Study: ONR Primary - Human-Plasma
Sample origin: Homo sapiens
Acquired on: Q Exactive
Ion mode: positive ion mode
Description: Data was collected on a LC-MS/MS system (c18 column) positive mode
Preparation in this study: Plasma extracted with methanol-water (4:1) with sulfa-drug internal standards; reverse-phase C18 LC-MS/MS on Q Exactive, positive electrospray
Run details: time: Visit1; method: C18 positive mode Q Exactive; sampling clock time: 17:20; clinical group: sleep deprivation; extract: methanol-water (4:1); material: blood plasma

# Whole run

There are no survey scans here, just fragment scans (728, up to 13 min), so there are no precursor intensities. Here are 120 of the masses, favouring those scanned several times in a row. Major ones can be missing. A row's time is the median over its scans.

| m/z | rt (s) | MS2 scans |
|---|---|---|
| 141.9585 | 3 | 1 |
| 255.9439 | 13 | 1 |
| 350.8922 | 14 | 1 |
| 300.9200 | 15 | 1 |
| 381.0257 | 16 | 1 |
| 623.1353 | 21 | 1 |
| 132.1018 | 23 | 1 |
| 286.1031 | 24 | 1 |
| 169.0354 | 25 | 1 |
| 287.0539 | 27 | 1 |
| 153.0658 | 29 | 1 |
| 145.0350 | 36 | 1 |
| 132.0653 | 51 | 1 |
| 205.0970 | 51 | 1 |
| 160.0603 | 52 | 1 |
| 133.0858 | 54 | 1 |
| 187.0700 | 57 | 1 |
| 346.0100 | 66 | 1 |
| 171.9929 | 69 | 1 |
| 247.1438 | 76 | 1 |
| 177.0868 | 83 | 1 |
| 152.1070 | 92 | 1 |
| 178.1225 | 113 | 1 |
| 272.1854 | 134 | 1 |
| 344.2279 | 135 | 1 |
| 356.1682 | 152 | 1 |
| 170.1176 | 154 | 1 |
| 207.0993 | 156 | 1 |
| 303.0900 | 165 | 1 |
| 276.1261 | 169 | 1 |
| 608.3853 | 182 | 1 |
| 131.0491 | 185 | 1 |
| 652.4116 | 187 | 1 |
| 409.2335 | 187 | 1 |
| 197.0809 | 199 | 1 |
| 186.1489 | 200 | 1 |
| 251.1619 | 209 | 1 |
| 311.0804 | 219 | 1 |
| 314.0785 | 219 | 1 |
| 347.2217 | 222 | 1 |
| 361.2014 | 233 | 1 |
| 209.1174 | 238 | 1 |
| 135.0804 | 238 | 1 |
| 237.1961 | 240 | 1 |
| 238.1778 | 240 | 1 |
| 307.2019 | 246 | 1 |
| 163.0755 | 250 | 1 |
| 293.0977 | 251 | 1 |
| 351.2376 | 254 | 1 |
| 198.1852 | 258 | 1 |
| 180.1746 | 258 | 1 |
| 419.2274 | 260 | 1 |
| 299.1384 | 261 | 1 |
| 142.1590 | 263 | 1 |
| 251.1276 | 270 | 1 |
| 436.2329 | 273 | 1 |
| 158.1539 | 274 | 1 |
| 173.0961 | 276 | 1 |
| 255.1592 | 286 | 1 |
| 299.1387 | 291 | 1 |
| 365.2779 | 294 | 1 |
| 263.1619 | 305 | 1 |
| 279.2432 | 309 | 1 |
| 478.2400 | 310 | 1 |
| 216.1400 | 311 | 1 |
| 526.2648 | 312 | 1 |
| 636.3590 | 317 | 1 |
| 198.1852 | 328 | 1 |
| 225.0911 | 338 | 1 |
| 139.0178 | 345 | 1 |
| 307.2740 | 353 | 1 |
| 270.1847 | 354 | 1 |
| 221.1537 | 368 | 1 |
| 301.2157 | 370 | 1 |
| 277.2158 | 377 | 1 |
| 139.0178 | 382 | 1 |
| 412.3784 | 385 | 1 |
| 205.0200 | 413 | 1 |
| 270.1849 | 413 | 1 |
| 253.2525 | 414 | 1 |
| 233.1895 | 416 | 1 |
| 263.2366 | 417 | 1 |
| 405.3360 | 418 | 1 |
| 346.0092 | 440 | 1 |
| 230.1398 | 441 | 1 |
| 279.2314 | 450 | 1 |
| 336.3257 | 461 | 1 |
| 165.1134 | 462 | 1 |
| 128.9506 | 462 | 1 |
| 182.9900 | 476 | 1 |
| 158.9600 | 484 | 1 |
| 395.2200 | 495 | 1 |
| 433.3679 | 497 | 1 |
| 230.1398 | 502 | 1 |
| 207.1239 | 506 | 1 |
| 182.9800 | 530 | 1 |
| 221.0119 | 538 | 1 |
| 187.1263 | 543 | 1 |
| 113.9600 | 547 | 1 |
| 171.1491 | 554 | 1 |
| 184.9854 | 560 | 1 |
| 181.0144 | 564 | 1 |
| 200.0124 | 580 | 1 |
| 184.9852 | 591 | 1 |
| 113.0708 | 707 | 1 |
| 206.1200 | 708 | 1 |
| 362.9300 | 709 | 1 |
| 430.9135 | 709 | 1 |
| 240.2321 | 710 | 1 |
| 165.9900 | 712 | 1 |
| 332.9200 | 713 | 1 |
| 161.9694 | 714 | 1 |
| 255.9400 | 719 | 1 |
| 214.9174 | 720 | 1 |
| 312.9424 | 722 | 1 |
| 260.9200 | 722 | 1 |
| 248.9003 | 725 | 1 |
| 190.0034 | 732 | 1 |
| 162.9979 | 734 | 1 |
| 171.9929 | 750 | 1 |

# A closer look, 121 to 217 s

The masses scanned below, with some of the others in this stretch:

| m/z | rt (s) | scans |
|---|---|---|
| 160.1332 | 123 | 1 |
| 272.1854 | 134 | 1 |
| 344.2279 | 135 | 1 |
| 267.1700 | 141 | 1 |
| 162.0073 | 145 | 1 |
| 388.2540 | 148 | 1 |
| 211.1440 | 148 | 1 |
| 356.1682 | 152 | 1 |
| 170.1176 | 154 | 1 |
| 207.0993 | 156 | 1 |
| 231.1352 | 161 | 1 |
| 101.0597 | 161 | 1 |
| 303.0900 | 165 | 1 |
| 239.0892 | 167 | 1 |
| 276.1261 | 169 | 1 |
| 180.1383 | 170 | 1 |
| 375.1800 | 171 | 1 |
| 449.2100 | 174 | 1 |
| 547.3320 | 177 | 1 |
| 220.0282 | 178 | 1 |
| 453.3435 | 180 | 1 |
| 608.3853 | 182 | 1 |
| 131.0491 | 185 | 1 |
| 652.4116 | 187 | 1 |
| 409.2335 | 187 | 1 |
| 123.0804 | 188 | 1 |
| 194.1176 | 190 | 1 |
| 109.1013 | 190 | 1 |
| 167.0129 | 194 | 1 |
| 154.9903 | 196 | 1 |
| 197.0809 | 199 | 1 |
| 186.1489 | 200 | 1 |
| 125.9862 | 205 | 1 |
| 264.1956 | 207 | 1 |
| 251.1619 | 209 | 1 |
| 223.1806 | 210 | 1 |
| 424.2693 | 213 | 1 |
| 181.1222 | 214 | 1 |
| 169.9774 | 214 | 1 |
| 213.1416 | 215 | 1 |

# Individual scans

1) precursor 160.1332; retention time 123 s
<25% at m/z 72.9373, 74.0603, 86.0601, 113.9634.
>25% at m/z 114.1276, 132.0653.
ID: Composition C8H18NO2+; not identified further. (p = 1.00).
Peak formulas, by exact mass:
m/z 74.0603 C3H8NO+ (C5H10O lost)
m/z 86.0601 C4H8NO+ (C4H10O lost)
m/z 114.1276 C7H16N+ (CH2O2 lost)

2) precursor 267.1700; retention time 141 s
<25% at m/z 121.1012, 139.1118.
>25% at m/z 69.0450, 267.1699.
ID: Composition C14H23N2O3+; not identified further. (p = 1.00).
Peak formulas, by exact mass:
m/z 69.0450 C3H5N2+ (C11H18O3 lost)
m/z 121.1012 C9H13+ (C5H10N2O3 lost)
m/z 139.1118 C9H15O+ (C5H8N2O2 lost)
m/z 267.1699 C14H23N2O3+ (precursor)

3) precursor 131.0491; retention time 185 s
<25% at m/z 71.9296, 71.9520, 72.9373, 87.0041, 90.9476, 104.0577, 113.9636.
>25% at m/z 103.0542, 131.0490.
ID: Composition C9H7O+; not identified further. (p = 1.00).
Structure candidates for C9H8O2 [M+H-H2O]+, most likely first:
Cinnamic acid, O=C(O)C=Cc1ccccc1, p=0.14
not listed, p=0.86
Peak formulas, by exact mass:
m/z 103.0542 C8H7+ (CO lost)
m/z 131.0490 C9H7O+ (precursor)

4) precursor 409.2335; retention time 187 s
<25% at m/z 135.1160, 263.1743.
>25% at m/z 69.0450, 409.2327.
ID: By mass alone: 69.0450 C3H5N2+. Formula candidates: C21H33N2O6+, score 0.19. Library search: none.

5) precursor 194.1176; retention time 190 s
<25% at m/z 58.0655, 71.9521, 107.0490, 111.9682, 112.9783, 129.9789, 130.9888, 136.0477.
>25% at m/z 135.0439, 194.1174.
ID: Likely formula C11H16NO2 ([M]+, ion C11H16NO2+). (p = 0.81).
Structure candidates for C11H16NO2 [M]+, most likely first:
(4-carboxyphenyl)methyl-trimethylazanium, C[N+](C)(C)Cc1ccc(C(=O)O)cc1, p=0.48
(3-carboxyphenyl)methyl-trimethylazanium, C[N+](C)(C)Cc1cccc(C(=O)O)c1, p=0.03
not listed, p=0.49
Peak formulas, by exact mass:
m/z 58.0655 C3H8N+ (C8H8O2 lost)
m/z 107.0490 C7H7O+ (C4H9NO lost)
m/z 135.0439 C8H7O2+ (C3H9N lost)
m/z 194.1174 C11H16NO2+ (precursor)

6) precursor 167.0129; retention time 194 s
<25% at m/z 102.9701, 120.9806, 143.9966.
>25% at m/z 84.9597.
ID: Reads as inorganic or metal-containing ion. (p = 0.80)

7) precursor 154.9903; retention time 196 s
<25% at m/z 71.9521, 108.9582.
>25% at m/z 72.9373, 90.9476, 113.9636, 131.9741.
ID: Reads as inorganic or metal-containing ion. (p = 0.80)

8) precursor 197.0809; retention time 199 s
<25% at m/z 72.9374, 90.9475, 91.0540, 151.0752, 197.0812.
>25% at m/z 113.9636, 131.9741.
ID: Likely formula C10H12O4 ([M+H]+, ion C10H13O4+). Much of the strong signal is not assigned to this ion.

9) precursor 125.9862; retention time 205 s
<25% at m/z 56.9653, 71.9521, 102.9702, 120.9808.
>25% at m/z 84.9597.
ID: Probably not a sample metabolite as such: calcium adduct ion, CaC3H4NO2+. (p = 0.65)

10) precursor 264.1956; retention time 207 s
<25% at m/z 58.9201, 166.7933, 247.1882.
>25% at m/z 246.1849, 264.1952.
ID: Likely formula C16H25NO2 ([M+H]+, ion C16H26NO2+). (p = 0.79).
Structure candidates for C16H25NO2 [M+H]+, most likely first:
Fawcettimine, CC1CC2CC(=O)C3CCCN4CCCC23C4(O)C1, p=0.23
Lycodoline, CC1CC2CC(=O)C3CCCN4CCCC2(O)C34C1, p=0.13
CC1CC2CC3OC24C(O)CCN2CCCC3C24C1, p=0.06
not listed, p=0.58
Peak formulas, by exact mass:
m/z 246.1849 C16H24NO+ (H2O lost)
m/z 264.1952 C16H26NO2+ (precursor)

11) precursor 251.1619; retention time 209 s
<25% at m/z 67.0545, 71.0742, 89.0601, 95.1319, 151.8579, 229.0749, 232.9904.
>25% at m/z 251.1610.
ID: By mass alone: 89.0601 C4H9O2+, 67.0545 C5H7+. Possible markers: 89.0601 (polyethylene glycol unit). No confident formula. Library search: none.

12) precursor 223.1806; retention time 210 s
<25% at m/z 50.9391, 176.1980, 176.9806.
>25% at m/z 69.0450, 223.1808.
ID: Likely formula C13H22N2O ([M+H]+, ion C13H23N2O+). (p = 0.90).
Peak formulas, by exact mass:
m/z 69.0450 C3H5N2+ (C10H18O lost)
m/z 223.1808 C13H23N2O+ (precursor)

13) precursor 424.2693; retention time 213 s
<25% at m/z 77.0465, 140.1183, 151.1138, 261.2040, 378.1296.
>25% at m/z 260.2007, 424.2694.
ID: Ion formula probably C23H38NO6+. (p = 0.50).
Peak formulas, by exact mass:
m/z 260.2007 C17H26NO+ (C6H12O5 lost)
m/z 424.2694 C23H38NO6+ (precursor)

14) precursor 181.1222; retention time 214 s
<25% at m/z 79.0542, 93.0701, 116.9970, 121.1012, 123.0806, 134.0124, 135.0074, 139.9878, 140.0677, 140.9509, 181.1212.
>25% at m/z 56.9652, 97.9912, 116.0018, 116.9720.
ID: Ion formula probably C11H17O2+. Another ion of the same compound would help confirm this. Much of the strong signal is not assigned to this ion.

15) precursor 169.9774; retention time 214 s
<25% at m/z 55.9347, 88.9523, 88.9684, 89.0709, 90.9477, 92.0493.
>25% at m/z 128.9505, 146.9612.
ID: Reads as inorganic or metal-containing ion. (p = 0.80)

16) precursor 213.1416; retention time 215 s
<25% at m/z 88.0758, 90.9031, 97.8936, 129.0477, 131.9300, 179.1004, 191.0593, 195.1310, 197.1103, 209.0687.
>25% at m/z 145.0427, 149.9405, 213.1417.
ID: Neutral losses: H2O to 195.1310. No confident formula. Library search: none.

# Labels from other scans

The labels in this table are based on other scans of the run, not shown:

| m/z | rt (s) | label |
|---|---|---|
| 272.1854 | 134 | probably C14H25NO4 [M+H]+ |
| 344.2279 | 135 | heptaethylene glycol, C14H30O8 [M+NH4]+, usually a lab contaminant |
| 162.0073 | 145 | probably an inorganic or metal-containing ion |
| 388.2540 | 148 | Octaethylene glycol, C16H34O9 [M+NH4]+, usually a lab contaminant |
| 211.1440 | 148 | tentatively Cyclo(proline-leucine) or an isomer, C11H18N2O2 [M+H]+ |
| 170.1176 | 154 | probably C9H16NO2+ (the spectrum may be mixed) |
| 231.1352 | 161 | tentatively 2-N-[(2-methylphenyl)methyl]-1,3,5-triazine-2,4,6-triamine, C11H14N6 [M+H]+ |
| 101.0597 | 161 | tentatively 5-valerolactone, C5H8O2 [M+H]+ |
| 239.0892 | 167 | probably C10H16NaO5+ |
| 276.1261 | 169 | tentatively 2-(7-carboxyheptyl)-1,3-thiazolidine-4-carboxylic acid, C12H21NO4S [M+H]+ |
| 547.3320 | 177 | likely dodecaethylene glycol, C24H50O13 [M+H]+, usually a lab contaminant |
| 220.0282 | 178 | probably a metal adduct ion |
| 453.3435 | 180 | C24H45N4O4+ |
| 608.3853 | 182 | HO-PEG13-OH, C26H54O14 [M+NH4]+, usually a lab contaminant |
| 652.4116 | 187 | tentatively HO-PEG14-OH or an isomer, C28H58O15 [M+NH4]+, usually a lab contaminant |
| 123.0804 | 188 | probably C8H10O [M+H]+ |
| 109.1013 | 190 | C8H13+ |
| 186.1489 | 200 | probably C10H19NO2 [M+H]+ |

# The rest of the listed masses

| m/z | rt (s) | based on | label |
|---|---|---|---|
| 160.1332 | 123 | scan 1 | C8H18NO2+ |
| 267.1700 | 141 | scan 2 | C14H23N2O3+ |
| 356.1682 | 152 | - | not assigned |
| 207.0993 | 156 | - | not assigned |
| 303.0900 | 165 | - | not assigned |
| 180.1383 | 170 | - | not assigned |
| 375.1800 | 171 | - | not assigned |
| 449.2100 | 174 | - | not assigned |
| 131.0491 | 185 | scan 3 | C9H7O+ |
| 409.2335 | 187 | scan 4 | not assigned |
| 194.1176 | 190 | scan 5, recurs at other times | probably C11H16NO2 [M]+ (perhaps background, or a peak's tail) |
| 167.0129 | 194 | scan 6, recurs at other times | probably an inorganic or metal-containing ion (perhaps background, or a peak's tail) |
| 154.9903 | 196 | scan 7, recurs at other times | probably an inorganic or metal-containing ion (perhaps background, or a peak's tail) |
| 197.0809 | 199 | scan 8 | probably C10H12O4 [M+H]+ (the spectrum may be mixed) |
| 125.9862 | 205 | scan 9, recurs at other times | probably a calcium adduct ion (perhaps background, or a peak's tail) |
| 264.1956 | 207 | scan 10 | probably C16H25NO2 [M+H]+ |
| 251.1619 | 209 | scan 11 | not assigned |
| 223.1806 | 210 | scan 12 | probably C13H22N2O [M+H]+ |
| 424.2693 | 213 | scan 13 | tentatively C23H38NO6+ |
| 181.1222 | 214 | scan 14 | tentatively C11H17O2+ (the spectrum may be mixed) |
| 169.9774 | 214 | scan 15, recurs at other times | probably an inorganic or metal-containing ion (perhaps background, or a peak's tail) |
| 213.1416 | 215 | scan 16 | not assigned |